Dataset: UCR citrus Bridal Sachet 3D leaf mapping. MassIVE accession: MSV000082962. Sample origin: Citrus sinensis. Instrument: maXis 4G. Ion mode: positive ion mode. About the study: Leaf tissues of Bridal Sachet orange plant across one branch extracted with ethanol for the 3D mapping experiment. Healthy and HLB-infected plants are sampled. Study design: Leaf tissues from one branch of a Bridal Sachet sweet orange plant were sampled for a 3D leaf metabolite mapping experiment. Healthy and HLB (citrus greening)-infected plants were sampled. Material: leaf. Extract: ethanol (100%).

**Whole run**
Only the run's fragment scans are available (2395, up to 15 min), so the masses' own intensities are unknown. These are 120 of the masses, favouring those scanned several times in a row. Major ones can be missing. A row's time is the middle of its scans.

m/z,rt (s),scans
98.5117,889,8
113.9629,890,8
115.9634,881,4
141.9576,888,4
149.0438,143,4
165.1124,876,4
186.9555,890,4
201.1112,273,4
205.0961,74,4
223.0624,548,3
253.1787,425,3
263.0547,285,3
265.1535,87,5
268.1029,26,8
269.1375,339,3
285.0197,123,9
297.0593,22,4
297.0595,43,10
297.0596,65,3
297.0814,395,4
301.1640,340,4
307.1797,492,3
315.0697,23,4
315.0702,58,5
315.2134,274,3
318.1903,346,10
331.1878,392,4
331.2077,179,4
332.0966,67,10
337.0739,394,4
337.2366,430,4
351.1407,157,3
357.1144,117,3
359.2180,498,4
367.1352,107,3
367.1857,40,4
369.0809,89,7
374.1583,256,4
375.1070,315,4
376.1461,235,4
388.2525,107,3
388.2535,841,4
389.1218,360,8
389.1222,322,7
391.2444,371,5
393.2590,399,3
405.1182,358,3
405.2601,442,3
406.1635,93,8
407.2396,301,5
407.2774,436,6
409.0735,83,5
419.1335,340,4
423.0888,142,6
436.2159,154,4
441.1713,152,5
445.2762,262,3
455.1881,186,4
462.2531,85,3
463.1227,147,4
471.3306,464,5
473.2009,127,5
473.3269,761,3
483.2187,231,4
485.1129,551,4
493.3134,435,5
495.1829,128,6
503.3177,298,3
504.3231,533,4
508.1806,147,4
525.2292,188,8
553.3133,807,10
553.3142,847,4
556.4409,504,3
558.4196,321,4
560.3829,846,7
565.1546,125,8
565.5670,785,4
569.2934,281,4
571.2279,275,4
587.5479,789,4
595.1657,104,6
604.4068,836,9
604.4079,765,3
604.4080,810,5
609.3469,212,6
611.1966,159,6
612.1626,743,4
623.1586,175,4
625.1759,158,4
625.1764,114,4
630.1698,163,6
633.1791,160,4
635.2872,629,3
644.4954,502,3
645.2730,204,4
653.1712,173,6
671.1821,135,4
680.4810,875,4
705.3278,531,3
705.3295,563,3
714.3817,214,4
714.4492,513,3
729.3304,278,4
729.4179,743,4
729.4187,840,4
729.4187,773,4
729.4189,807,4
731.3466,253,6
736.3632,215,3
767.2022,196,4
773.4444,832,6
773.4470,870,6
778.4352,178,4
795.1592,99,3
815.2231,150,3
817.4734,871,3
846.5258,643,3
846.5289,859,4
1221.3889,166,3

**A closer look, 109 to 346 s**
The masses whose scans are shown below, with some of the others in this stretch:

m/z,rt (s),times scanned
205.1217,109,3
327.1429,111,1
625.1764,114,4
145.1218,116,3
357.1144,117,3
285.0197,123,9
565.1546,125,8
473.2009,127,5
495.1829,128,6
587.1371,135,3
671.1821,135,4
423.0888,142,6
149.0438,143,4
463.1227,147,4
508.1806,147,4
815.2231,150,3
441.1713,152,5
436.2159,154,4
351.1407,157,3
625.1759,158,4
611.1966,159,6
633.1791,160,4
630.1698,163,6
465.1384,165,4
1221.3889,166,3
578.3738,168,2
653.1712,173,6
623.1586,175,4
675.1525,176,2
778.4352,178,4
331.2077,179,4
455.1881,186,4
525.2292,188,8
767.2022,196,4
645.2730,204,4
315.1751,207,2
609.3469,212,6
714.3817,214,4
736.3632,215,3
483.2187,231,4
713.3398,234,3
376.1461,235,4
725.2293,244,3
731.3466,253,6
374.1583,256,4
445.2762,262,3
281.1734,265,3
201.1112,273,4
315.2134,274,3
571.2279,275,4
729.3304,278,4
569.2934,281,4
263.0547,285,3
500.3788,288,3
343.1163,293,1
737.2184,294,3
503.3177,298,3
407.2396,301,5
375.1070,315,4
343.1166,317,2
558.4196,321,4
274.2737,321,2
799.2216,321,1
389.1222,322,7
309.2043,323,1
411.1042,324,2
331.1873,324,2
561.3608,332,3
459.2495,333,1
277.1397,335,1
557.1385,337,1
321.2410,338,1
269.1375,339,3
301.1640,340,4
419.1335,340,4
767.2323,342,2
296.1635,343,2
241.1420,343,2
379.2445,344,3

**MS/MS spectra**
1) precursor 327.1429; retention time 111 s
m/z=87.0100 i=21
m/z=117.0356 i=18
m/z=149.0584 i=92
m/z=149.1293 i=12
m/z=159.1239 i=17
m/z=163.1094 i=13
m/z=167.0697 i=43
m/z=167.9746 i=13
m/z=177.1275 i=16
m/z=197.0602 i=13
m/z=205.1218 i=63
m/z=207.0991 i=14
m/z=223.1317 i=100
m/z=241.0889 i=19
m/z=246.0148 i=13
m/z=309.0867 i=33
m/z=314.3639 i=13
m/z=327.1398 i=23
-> Tentative composition C16H23O7+. A better scan would help confirm this.

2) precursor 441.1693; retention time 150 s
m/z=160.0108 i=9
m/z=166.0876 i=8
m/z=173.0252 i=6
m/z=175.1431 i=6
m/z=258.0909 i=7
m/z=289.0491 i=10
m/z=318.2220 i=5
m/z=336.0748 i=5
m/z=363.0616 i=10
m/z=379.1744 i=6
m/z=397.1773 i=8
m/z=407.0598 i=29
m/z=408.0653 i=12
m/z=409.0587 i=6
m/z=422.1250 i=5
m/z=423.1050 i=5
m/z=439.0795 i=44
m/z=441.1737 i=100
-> Tentative composition C19H30NaO10+. A better scan would help confirm this.

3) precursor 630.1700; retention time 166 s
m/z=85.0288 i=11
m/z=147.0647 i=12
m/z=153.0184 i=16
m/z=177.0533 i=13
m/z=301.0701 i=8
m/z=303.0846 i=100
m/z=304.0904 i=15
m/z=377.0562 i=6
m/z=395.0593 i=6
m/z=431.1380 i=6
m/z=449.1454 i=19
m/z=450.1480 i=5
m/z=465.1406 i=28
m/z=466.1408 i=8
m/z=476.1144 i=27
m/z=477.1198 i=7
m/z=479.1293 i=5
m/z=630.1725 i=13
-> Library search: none. Formula candidates: C26H32NO17+, score 0.09. Small ions: 85.0288 C4H5O2+.

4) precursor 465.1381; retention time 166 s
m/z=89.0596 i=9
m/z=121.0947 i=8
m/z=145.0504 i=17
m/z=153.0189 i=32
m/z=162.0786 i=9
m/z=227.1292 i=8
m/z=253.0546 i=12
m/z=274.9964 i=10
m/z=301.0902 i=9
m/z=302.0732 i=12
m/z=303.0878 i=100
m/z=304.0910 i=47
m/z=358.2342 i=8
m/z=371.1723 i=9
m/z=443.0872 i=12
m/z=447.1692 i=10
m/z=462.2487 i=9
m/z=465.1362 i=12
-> Tentative composition C22H25O11+. Possibly formed in the source.

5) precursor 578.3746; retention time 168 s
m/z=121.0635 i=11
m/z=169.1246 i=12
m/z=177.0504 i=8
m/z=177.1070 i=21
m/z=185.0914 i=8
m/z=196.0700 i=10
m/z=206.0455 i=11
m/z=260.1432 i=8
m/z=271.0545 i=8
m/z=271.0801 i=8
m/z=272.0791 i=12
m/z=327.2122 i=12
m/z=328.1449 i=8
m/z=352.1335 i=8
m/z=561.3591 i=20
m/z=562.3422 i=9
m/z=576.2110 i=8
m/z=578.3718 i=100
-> Tentative composition C25H56NO13+. A better scan would help confirm this.

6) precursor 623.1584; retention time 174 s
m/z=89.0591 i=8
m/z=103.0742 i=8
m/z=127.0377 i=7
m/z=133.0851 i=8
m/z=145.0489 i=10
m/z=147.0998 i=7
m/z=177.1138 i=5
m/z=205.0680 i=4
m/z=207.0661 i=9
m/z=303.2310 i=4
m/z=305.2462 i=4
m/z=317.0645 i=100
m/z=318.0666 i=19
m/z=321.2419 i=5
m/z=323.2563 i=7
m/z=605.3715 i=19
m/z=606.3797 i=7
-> Likely formula C28H30O16 ([M+H]+, ion C28H31O16+).

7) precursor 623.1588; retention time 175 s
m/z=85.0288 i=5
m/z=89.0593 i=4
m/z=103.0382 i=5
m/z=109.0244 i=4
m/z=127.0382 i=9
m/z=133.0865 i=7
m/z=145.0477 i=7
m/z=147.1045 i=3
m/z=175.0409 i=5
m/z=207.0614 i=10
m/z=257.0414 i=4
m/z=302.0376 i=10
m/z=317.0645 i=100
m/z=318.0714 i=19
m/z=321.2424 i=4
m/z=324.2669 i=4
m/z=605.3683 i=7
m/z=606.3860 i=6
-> Tentatively COc1cc(-c2oc3cc(O)cc(O)c3c(=O)c2OC2OC(COC(=O)CC(C)(O)CC(=O)O)C(O)C(O)C2O)ccc1O or a related isomer (C28H30O16, [M+H]+).

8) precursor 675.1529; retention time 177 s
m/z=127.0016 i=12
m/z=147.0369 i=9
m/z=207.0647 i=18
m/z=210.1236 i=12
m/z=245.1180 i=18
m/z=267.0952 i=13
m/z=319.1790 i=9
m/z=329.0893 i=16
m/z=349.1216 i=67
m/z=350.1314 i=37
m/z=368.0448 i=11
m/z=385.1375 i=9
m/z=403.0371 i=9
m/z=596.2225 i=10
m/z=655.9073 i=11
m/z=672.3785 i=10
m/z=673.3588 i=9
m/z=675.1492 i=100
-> Tentative composition C29H32NaO17+.

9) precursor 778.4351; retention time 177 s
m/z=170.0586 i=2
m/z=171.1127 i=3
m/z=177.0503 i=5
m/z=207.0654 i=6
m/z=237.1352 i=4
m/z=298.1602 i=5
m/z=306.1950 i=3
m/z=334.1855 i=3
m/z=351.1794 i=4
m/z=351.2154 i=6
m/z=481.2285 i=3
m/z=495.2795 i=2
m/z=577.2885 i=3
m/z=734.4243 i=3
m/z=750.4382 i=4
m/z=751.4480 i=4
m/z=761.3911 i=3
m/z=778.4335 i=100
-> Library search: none. No formula scored well. Neutral losses: CO to 750.4382.

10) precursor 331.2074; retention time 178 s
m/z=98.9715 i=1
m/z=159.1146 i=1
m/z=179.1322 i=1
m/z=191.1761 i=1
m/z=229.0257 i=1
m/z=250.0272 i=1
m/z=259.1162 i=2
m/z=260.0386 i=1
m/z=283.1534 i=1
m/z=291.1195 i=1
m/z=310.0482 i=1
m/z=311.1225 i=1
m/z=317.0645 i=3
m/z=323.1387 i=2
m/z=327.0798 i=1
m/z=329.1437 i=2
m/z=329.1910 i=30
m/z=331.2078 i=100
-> Tentative composition C15H32NaO6+. This ion alone may not settle the call.

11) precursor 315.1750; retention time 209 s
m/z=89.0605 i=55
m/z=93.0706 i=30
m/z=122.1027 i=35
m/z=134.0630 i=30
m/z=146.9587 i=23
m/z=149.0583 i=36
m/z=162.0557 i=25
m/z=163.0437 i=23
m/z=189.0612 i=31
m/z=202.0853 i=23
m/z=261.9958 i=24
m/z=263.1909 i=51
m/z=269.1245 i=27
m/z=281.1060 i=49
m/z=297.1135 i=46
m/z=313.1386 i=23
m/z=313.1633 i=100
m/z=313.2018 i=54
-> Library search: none. No formula scored well. Small ions: 93.0706 C7H9+, 89.0605 C4H9O2+. Often a marker: 89.0605 (polyethylene glycol unit); isomers are possible.

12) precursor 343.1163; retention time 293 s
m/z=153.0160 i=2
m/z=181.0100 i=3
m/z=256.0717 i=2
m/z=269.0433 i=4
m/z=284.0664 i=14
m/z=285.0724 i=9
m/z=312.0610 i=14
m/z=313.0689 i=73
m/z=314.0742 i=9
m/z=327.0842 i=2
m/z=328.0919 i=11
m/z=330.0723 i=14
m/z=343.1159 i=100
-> C19H18O6, [M+H]+: 6-Demethoxytangeretin or an isomer (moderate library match). COc1ccc(-c2cc(=O)c3c(OC)cc(OC)c(OC)c3o2)cc1. Class: Flavonoids.

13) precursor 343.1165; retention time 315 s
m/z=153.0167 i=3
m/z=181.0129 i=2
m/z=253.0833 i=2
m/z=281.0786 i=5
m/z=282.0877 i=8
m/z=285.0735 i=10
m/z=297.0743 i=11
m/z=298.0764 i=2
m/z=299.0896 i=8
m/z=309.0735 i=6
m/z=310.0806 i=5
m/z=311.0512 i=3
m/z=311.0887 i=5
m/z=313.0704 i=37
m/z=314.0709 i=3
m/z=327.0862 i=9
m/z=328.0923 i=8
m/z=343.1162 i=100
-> C19H18O6, seen as [M+H]+. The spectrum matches Scutellarein tetramethyl ether, COc1ccc(-c2cc(=O)c3c(OC)c(OC)c(OC)cc3o2)cc1 (MSI level 2). Compound class: Phenylpropanoids and polyketides / Flavonoids.

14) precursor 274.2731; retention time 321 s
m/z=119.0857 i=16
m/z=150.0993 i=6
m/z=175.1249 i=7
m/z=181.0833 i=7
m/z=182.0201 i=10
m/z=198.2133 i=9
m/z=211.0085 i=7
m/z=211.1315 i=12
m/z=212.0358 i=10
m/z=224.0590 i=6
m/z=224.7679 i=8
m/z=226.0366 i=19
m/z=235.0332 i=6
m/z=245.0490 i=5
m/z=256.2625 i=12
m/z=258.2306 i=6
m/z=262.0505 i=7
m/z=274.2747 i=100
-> Tentative composition C16H36NO2+. A better scan would help confirm this.

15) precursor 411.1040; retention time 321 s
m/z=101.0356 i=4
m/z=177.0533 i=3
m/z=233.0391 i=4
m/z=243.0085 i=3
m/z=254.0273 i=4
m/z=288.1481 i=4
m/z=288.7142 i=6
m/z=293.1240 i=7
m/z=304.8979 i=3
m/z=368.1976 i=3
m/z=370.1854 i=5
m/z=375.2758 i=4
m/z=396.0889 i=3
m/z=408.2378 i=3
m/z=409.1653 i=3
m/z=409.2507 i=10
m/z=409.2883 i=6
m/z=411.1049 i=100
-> Tentative composition C20H20NaO8+. A better scan would help confirm this.

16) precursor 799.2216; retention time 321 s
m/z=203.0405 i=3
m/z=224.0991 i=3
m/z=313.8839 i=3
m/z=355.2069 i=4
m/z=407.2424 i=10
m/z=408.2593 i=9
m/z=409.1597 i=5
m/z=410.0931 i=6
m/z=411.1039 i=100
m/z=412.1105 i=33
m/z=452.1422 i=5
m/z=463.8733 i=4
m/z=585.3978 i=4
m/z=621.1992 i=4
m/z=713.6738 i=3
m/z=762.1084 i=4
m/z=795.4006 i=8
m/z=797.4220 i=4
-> Composition C40H40NaO16+; not identified further. A better scan would help confirm this.

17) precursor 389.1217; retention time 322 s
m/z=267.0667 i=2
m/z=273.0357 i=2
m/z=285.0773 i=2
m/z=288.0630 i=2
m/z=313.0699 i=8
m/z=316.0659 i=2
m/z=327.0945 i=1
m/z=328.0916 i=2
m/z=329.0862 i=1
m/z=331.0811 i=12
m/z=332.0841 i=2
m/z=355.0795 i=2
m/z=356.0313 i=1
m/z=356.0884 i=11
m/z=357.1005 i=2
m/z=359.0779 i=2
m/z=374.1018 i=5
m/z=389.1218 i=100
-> Tentatively Artemetin, COc1ccc(-c2oc3cc(OC)c(OC)c(O)c3c(=O)c2OC)cc1OC or a related isomer (C20H20O8, [M+H]+). Likely class: Flavonoids.
Ranked candidates for C20H20O8 [M+H]+: Artemetin, COc1ccc(-c2oc3cc(OC)c(OC)c(O)c3c(=O)c2OC)cc1OC: 0.10 | Myricetin 3,7,3',4',5'-O-Methylether, COc1cc(O)c2c(=O)c(OC)c(-c3cc(OC)c(OC)c(OC)c3)oc2c1: 0.05 | COc1cc2oc(-c3cc(O)c(O)cc3C(C)C)c(OC)c(=O)c2c(O)c1O: 0.04 | COc1ccc(-c2oc3c(OC)c(CO)cc(O)c3c(=O)c2OC)cc1OC: 0.04 | other: 0.77

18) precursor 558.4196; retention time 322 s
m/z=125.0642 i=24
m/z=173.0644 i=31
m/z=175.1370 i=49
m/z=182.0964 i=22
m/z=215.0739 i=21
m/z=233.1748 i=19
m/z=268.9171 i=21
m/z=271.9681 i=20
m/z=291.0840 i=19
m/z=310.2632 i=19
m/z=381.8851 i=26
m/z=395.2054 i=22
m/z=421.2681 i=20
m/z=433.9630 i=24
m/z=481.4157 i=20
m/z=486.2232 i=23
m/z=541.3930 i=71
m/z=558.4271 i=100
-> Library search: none. No formula scored well. Neutral losses: NH3 to 541.3930.

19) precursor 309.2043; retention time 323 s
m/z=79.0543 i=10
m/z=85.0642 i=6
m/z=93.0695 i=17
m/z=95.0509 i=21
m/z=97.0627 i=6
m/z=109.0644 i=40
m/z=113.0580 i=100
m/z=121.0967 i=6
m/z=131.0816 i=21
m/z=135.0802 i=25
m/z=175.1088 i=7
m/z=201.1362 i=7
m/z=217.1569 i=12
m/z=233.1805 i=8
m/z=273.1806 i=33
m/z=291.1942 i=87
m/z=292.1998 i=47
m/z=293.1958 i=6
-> Tentative composition C18H29O4+. A better scan would help confirm this.

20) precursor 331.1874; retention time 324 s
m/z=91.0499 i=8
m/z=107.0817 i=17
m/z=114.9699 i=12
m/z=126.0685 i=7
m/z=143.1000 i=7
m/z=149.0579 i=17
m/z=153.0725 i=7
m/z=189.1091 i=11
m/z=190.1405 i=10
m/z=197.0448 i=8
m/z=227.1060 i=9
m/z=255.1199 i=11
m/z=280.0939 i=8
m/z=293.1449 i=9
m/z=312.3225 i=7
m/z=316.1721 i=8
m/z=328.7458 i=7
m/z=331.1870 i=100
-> Tentative composition C18H28NaO4+. This ion alone may not settle the call.

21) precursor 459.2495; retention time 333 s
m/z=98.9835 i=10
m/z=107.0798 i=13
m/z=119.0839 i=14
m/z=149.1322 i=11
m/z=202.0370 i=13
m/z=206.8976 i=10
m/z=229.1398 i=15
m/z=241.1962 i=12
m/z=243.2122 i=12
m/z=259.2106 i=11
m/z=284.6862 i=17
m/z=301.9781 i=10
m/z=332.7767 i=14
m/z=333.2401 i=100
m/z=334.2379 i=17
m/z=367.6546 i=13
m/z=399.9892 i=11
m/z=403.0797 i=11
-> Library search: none. No formula scored well. Small ions: 149.1322 C11H17+, 107.0798 C3H11N2O2+.

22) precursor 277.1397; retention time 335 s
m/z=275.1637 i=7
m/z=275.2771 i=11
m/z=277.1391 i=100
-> Tentative composition C14H22NaO4+. This ion alone may not settle the call.

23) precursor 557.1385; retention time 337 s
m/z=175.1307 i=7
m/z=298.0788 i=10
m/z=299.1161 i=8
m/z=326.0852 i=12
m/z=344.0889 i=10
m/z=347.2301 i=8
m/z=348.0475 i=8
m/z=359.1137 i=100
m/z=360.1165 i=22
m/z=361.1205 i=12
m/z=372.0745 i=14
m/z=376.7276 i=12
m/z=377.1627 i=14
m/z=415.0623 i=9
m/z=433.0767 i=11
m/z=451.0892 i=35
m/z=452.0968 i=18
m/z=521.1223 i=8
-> Tentative composition C26H30KO11+. A better scan would help confirm this.

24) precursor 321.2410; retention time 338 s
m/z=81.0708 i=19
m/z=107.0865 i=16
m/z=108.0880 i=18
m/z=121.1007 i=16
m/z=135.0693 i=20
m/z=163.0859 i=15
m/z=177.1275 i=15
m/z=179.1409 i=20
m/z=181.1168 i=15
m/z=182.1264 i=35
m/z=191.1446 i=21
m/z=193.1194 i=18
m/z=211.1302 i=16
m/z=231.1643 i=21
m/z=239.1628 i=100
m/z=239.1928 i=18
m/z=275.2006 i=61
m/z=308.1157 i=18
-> Tentative composition C20H33O3+.

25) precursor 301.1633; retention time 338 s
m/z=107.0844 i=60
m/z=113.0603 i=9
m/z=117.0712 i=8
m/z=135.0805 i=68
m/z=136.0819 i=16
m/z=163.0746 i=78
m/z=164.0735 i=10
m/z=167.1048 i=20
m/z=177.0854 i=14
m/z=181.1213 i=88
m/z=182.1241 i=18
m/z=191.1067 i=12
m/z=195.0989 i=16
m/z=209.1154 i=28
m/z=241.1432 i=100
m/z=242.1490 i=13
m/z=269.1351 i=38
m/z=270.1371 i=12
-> Likely formula C15H24O6 ([M+H]+, ion C15H25O6+).

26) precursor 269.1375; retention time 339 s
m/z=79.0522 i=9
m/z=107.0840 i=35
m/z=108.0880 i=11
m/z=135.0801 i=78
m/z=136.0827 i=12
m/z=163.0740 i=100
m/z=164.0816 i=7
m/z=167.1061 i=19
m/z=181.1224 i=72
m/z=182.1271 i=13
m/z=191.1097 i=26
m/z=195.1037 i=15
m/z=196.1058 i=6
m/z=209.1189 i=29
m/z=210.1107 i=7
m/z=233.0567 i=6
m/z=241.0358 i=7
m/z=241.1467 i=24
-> Likely formula C14H20O5 ([M+H]+, ion C14H21O5+). A better scan would help confirm this.

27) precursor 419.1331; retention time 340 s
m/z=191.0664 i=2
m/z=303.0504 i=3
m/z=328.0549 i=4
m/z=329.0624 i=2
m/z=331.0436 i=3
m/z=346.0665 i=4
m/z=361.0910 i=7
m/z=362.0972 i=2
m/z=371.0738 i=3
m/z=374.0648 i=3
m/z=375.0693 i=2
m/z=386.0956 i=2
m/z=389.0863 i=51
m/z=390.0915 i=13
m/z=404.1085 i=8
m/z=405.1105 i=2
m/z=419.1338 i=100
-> Tentatively 7-Hydroxy-3,3',4',5,6,8-hexamethoxyflavone, COc1ccc(-c2oc3c(OC)c(O)c(OC)c(OC)c3c(=O)c2OC)cc1OC or a related isomer (C21H22O9, [M+H]+). Likely class: Flavonoids.

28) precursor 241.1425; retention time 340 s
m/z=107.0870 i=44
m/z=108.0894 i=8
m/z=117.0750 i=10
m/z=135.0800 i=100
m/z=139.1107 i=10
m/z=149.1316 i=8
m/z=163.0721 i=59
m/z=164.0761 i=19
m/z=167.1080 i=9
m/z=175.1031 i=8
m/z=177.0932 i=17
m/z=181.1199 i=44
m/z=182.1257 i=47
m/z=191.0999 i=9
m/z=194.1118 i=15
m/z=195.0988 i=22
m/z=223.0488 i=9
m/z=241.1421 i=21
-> Tentative composition C13H21O4+. A better scan would help confirm this.

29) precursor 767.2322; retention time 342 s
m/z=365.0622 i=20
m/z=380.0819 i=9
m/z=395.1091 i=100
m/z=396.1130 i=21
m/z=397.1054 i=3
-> Composition C40H40NaO14+; not identified further. Likely class: Flavonoids.

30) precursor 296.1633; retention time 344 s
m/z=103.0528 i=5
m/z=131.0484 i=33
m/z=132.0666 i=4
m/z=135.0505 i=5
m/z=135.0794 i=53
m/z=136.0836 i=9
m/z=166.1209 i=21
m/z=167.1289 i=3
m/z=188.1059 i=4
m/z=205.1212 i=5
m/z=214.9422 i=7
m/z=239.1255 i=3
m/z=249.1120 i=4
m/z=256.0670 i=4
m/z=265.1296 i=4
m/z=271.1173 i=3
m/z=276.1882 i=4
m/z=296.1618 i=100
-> [M+H]+ of C19H21NO2, probably Herclavine, COc1ccc(CCN(C)C(=O)C=Cc2ccccc2)cc1. Likely class: Cinnamic acids and derivatives.
Ranked candidates for C19H21NO2 [M+H]+: Herclavine, COc1ccc(CCN(C)C(=O)C=Cc2ccccc2)cc1: 0.72 | other: 0.28

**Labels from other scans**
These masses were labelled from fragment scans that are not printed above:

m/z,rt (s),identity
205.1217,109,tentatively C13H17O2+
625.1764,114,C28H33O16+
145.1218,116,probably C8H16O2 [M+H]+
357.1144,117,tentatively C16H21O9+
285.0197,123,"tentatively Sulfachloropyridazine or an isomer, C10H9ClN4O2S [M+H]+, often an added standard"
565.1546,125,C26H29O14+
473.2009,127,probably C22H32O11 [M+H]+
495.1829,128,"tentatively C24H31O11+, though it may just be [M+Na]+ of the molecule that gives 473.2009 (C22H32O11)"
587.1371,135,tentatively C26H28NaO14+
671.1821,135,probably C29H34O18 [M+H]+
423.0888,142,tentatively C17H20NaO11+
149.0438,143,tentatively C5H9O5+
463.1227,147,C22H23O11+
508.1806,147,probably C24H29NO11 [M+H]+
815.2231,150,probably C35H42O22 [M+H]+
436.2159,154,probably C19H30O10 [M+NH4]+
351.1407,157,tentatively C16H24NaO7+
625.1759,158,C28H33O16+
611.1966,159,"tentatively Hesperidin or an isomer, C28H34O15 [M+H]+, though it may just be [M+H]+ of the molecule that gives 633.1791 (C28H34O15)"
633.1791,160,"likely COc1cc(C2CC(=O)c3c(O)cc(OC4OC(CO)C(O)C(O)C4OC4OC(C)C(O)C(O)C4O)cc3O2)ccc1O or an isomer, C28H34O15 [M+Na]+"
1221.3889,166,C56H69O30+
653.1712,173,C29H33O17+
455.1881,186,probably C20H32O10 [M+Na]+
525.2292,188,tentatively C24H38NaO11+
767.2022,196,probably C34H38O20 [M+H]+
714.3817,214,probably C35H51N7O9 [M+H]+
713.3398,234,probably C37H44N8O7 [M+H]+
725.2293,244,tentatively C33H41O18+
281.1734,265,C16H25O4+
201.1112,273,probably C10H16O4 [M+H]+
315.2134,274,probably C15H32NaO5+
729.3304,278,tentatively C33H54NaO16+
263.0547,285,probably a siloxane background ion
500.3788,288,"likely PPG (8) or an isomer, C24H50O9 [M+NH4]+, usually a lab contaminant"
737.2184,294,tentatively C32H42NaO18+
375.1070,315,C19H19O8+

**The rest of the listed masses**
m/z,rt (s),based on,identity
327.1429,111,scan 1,tentatively C16H23O7+
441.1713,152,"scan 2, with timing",probably [M+Na]+ of the molecule that gives 436.2159 (C19H30O10)
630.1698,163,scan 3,unknown
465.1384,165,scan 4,tentatively C22H25O11+
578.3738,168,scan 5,tentatively C25H56NO13+
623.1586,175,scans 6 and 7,"tentatively COc1cc(-c2oc3cc(O)cc(O)c3c(=O)c2OC2OC(COC(=O)CC(C)(O)CC(=O)O)C(O)C(O)C2O)ccc1O or an isomer, C28H30O16 [M+H]+"
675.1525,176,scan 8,tentatively C29H32NaO17+
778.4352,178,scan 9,unknown
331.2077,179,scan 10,tentatively C15H32NaO6+
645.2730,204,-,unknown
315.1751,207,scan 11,unknown
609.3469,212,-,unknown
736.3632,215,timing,probably [M+Na]+ of the molecule that gives 714.3817 (C35H51N7O9)
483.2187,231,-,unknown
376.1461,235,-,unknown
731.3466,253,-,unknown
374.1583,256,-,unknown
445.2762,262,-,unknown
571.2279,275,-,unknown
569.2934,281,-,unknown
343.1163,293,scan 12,"tentatively 6-Demethoxytangeretin or an isomer, C19H18O6 [M+H]+"
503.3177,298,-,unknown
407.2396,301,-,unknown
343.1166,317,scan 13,"putatively Scutellarein tetramethyl ether, C19H18O6 [M+H]+"
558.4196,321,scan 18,unknown
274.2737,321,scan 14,tentatively C16H36NO2+
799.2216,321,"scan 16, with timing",probably [2M+Na]+ of the molecule that gives 389.1222 (tentatively Artemetin or an isomer)
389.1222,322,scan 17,"tentatively Artemetin or an isomer, C20H20O8 [M+H]+"
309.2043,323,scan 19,tentatively C18H29O4+
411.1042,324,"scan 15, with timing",probably [M+Na]+ of the molecule that gives 389.1222 (tentatively Artemetin or an isomer)
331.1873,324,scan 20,tentatively C18H28NaO4+
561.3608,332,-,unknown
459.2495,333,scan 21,unknown
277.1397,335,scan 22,tentatively C14H22NaO4+
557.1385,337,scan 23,tentatively C26H30KO11+
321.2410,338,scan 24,tentatively C20H33O3+
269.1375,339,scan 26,probably C14H20O5 [M+H]+
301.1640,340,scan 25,probably C15H24O6 [M+H]+
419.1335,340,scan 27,"tentatively 7-Hydroxy-3,3',4',5,6,8-hexamethoxyflavone or an isomer, C21H22O9 [M+H]+"
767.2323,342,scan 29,C40H40NaO14+
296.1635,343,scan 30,"likely Herclavine, C19H21NO2 [M+H]+"
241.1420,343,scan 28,tentatively C13H21O4+
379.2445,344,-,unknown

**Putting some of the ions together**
- At 154 s, 2 masses probably come from one molecule, C19H30O10: 436.2159 [M+NH4]+ and 441.1713 [M+Na]+.
- At 214 s, 2 masses probably come from one molecule, C35H51N7O9: 714.3817 [M+H]+ and 736.3632 [M+Na]+.
- At 322 s, 3 masses probably come from one molecule, tentatively Artemetin or an isomer (C20H20O8): 389.1222 [M+H]+, 411.1042 [M+Na]+ and 799.2216 [2M+Na]+.